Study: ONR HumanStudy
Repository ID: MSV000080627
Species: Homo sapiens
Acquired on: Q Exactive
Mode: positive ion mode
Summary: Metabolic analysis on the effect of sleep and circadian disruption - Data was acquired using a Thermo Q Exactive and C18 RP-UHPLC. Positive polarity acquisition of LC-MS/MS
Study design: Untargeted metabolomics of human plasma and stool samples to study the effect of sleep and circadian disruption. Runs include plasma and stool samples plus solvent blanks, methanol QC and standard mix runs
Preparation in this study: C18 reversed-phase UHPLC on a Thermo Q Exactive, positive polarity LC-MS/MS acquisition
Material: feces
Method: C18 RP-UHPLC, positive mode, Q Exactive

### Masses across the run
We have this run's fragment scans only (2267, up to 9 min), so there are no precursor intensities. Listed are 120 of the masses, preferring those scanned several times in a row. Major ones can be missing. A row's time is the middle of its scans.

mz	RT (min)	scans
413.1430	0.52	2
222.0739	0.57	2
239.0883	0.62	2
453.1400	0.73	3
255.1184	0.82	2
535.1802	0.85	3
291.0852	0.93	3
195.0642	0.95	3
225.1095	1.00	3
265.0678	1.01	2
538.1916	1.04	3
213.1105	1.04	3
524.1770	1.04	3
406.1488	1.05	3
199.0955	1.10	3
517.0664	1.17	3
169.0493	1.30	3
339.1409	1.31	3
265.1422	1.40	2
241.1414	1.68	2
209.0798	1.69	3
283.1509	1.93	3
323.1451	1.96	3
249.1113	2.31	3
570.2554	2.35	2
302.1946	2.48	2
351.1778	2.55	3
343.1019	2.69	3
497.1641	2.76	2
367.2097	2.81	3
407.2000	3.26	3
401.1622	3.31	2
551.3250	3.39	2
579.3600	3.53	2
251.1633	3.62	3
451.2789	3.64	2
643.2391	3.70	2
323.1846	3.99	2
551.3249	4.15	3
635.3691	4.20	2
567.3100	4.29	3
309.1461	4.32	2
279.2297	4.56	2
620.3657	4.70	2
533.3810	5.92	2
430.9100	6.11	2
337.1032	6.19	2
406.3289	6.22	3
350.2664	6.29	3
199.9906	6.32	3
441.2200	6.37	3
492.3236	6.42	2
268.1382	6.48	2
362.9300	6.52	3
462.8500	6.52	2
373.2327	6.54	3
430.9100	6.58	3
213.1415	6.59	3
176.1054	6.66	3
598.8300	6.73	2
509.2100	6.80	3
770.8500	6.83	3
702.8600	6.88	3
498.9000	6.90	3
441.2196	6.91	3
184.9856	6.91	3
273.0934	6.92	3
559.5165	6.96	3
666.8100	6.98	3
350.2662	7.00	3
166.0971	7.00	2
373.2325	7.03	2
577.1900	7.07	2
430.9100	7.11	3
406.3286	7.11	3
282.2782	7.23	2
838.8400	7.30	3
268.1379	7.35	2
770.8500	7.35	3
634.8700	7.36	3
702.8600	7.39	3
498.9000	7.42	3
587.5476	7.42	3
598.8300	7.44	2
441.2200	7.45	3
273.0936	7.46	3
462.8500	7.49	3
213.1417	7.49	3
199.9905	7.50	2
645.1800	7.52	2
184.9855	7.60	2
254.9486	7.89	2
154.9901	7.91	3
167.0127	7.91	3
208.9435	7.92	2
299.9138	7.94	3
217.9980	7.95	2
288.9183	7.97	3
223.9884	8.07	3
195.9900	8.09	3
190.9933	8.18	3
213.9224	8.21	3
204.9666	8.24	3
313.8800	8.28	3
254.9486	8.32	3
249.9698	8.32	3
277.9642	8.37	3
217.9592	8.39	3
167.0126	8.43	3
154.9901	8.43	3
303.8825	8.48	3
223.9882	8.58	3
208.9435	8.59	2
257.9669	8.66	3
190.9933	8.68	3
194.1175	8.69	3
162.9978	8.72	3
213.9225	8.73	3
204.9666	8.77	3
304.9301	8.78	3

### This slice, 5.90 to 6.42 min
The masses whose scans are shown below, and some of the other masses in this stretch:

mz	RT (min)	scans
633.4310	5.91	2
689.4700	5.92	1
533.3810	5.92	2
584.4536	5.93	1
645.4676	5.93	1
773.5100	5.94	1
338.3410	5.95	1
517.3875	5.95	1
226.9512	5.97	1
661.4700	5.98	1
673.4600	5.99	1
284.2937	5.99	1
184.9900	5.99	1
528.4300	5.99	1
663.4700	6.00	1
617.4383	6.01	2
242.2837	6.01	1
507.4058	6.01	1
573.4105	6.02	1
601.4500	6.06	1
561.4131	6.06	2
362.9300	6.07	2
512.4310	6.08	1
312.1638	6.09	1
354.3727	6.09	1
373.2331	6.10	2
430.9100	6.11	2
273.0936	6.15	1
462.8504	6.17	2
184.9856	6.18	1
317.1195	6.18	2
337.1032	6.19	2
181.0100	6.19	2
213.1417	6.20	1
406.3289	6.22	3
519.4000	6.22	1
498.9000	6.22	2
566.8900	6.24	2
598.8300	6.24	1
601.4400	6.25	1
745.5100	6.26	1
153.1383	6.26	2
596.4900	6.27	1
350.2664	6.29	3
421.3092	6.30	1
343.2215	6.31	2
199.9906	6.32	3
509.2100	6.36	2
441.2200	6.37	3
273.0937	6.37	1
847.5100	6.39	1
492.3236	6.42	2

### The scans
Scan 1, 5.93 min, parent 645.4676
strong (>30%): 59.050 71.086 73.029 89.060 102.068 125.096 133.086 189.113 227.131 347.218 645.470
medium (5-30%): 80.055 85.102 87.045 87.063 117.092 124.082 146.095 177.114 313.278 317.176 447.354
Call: Small ions: 117.092 C6H13O2+, 89.060 C4H9O2+, 87.045 C4H7O2+, 85.102 C6H13+, 73.029 C3H5O2+, 71.086 C5H11+, 59.050 C3H7O+. Formula: undetermined. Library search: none.

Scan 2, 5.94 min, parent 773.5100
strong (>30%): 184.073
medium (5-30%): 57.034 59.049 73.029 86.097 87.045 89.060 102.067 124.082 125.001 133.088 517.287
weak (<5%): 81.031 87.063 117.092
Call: Small ions: 89.060 C4H9O2+, 87.045 C4H7O2+, 86.097 C5H12N+, 73.029 C3H5O2+, 59.049 C3H7O+, 57.034 C3H5O+. Formula: undetermined. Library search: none.

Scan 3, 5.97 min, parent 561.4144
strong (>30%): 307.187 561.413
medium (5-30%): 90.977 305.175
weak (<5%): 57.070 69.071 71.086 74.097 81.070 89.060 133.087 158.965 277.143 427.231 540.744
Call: Small ions: 89.060 C4H9O2+, 74.097 C4H12N+, 71.086 C5H11+, 69.071 C5H9+, 57.070 C4H9+. Formula: undetermined. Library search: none.

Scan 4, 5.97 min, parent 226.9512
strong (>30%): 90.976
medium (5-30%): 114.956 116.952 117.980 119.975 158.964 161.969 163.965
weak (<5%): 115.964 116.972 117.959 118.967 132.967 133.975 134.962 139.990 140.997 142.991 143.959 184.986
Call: Reads as salt cluster ion. Estimated probability 0.80.

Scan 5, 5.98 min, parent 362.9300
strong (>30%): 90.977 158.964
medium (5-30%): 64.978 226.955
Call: Reads as salt cluster ion. Estimated probability 0.97.

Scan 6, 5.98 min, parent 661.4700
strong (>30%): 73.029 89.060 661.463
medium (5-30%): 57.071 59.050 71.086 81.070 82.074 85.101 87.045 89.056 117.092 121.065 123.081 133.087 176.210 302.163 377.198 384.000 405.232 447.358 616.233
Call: Small ions: 117.092 C6H13O2+, 89.060 C4H9O2+, 87.045 C4H7O2+, 85.101 C6H13+, 81.070 C6H9+, 73.029 C3H5O2+, 71.086 C5H11+, 59.050 C3H7O+, 57.071 C4H9+. Formula: undetermined. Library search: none.

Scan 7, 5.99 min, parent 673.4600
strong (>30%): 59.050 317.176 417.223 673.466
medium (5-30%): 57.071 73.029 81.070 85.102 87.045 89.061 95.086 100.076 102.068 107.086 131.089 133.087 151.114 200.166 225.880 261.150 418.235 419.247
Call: Small ions: 107.086 C8H11+, 100.076 C5H10NO+, 95.086 C7H11+, 89.061 C4H9O2+, 87.045 C4H7O2+, 85.102 C6H13+, 81.070 C6H9+, 73.029 C3H5O2+, 59.050 C3H7O+, 57.071 C4H9+. Formula: undetermined. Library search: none.

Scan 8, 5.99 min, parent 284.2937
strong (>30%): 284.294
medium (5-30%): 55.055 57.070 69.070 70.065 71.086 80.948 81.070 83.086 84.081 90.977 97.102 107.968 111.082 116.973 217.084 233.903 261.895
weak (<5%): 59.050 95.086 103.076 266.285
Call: Ion C18H38NO+, likely [M+H]+ of C18H37NO; structure open. Estimated probability 0.88.
Fragment ions: 55.055 C4H7+; 57.070 C4H9+; 59.050 C3H7O+; 69.070 C5H9+; 70.065 C4H8N+; 71.086 C5H11+; 81.070 C6H9+; 83.086 C6H11+; 84.081 C5H10N+; 95.086 C7H11+; 97.102 C7H13+; 266.285 C18H36N+ (loss of H2O); 284.294 C18H38NO+ (precursor)

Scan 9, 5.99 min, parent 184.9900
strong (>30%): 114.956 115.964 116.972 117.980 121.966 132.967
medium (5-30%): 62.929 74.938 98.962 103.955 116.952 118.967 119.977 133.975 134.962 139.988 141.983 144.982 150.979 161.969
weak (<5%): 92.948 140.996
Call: Reads as inorganic or metal-containing ion. Estimated probability 0.80.

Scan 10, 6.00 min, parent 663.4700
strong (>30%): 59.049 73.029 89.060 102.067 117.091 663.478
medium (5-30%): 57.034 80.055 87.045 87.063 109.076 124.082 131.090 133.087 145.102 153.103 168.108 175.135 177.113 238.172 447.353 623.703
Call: Small ions: 145.102 C11H13+, 109.076 C6H9N2+, 89.060 C4H9O2+, 87.045 C4H7O2+, 73.029 C3H5O2+, 59.049 C3H7O+, 57.034 C3H5O+. Formula: undetermined. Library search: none.

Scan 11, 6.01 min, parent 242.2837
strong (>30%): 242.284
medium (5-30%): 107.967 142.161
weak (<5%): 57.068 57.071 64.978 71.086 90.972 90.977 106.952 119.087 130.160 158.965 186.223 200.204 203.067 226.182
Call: Ion formula C16H36N+; adduct and structure open. This scan alone may not settle the call.

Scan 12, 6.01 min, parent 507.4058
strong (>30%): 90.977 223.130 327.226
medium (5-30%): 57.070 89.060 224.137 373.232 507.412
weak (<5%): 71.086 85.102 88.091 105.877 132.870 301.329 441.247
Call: Small ions: 89.060 C4H9O2+, 57.070 C4H9+. Formula: undetermined. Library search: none.

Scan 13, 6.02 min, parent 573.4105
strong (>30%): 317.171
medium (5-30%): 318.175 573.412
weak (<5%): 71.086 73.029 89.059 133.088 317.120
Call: Ion C33H58NaO6+, likely [M+Na]+ of C33H58O6; structure open. Estimated probability 0.90.
Fragment ions: 73.029 C3H5O2+; 317.171 C17H26NaO4+; 573.412 C33H58NaO6+ (precursor)

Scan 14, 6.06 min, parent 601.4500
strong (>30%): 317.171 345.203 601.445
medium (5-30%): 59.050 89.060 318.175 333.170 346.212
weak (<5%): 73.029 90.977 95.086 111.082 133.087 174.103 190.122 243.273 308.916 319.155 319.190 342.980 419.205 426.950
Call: Small ions: 89.060 C4H9O2+, 59.050 C3H7O+. Formula: undetermined. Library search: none.

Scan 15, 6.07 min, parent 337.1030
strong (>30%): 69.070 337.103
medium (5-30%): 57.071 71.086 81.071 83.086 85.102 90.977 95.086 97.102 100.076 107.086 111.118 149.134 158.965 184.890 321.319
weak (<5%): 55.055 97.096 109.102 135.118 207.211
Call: Ion formula probably C18H18NaO5+. Estimated probability 0.63.
Fragment ions: 55.055 C4H7+; 57.071 C4H9+; 69.070 C5H9+; 71.086 C5H11+; 81.071 C6H9+; 83.086 C6H11+; 85.102 C6H13+; 95.086 C7H11+; 97.102 C7H13+; 107.086 C8H11+; 109.102 C8H13+; 135.118 C10H15+; 337.103 C18H18NaO5+ (precursor)

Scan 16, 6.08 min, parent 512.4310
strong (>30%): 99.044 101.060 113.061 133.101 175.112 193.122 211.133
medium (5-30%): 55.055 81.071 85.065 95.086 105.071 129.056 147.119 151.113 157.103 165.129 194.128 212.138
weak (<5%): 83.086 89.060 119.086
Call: Ion C30H58NO5+, likely [M+NH4]+ of C30H54O5; structure open. Estimated probability 0.77.
Fragment ions: 55.055 C4H7+; 81.071 C6H9+; 83.086 C6H11+; 85.065 C5H9O+; 95.086 C7H11+; 99.044 C5H7O2+; 101.060 C5H9O2+; 105.071 C8H9+; 113.061 C6H9O2+; 119.086 C9H11+; 129.056 C6H9O3+; 133.101 C10H13+; 175.112 C12H15O+; 193.122 C12H17O2+; 211.133 C12H19O3+

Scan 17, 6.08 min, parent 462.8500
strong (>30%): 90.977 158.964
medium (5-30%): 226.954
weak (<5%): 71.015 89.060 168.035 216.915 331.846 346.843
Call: Probably not a sample metabolite as such: salt cluster ion, C4H8O10Cl2Na6K+. Estimated probability 0.87.

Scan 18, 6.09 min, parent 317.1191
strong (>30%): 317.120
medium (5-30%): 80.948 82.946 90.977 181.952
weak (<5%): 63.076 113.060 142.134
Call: Ion formula probably C12H22NaO8+. Another ion of the same compound would help confirm this.

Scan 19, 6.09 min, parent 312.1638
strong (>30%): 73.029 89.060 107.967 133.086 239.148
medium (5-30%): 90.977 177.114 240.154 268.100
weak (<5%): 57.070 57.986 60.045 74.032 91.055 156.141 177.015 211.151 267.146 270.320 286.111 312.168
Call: Ion C12H26NO8+, likely [M+NH4]+ of C12H22O8; structure open. Estimated probability 0.81.
Chance of each structure for C12H22O8 [M+NH4]+: O=COCCOCCOCCOCCOCCOC=O (in silico) (0.16); O=C(O)CCOCCOCCOCCOCCC(=O)O (0.05); not listed (0.79)
Fragment ions: 73.029 C3H5O2+; 89.060 C4H9O2+; 133.086 C6H13O3+; 239.148 C10H23O6+ (loss of C2H3NO2); 312.168 C12H26NO8+ (precursor)

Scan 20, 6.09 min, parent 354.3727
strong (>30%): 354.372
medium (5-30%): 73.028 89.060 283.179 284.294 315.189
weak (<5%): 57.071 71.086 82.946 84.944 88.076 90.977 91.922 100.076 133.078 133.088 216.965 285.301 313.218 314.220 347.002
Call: Ion formula probably C23H48NO+. This scan alone may not settle the call.

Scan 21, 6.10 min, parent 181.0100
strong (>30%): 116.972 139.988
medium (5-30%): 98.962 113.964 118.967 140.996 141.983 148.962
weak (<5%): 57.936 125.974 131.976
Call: Reads as inorganic or metal-containing ion. This scan alone may not settle the call. Estimated probability 0.76.

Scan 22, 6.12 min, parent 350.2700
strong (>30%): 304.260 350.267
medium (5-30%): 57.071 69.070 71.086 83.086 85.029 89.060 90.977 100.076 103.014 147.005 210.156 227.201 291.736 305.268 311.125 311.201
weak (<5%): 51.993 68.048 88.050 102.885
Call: Ion formula probably C21H36NO3+. This scan alone may not settle the call.

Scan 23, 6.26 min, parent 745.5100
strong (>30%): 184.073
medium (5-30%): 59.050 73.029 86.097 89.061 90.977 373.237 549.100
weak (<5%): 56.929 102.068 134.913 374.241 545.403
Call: Small ions: 89.061 C4H9O2+, 86.097 C5H12N+, 73.029 C3H5O2+, 59.050 C3H7O+. Formula: undetermined. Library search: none.

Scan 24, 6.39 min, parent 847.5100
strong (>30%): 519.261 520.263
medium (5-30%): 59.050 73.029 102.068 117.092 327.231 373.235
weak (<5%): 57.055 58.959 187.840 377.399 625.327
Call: Small ions: 117.092 C6H13O2+, 73.029 C3H5O2+, 59.050 C3H7O+. Formula: undetermined. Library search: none.

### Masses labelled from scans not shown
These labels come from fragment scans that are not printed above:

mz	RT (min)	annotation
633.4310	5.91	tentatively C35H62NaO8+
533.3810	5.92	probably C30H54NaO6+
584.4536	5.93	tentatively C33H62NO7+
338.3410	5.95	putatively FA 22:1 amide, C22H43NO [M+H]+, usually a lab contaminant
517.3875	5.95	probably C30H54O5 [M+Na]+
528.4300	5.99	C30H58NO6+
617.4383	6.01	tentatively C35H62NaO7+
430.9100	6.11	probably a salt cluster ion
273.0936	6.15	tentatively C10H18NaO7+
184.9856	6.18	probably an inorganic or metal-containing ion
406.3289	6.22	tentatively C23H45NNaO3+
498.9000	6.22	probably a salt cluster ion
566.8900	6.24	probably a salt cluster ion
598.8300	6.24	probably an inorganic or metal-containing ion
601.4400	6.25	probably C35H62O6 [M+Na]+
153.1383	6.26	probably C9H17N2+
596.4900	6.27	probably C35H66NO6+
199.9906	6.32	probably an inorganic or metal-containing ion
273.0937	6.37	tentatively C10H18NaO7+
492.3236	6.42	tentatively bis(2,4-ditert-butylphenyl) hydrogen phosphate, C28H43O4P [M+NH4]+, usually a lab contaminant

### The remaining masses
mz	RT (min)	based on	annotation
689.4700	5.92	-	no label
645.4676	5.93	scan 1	no label
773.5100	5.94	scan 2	no label
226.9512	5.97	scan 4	probably a salt cluster ion
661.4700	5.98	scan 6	no label
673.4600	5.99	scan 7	no label
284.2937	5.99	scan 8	probably C18H37NO [M+H]+
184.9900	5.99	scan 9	probably an inorganic or metal-containing ion
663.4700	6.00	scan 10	no label
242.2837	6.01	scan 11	probably C16H36N+
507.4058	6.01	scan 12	no label
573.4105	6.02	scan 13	probably C33H58O6 [M+Na]+
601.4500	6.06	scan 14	no label
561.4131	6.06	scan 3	no label
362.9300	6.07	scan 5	probably a salt cluster ion
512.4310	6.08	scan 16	probably C30H54O5 [M+NH4]+
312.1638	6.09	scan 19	probably C12H22O8 [M+NH4]+
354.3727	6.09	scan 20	tentatively C23H48NO+
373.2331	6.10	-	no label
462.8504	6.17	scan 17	probably a salt cluster ion
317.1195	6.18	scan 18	tentatively C12H22NaO8+
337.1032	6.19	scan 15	tentatively C18H18NaO5+
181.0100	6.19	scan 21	probably an inorganic or metal-containing ion
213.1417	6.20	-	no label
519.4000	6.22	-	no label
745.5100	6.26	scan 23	no label
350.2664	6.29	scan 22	tentatively C21H36NO3+
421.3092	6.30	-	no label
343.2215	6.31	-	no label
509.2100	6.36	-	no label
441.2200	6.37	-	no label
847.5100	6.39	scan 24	no label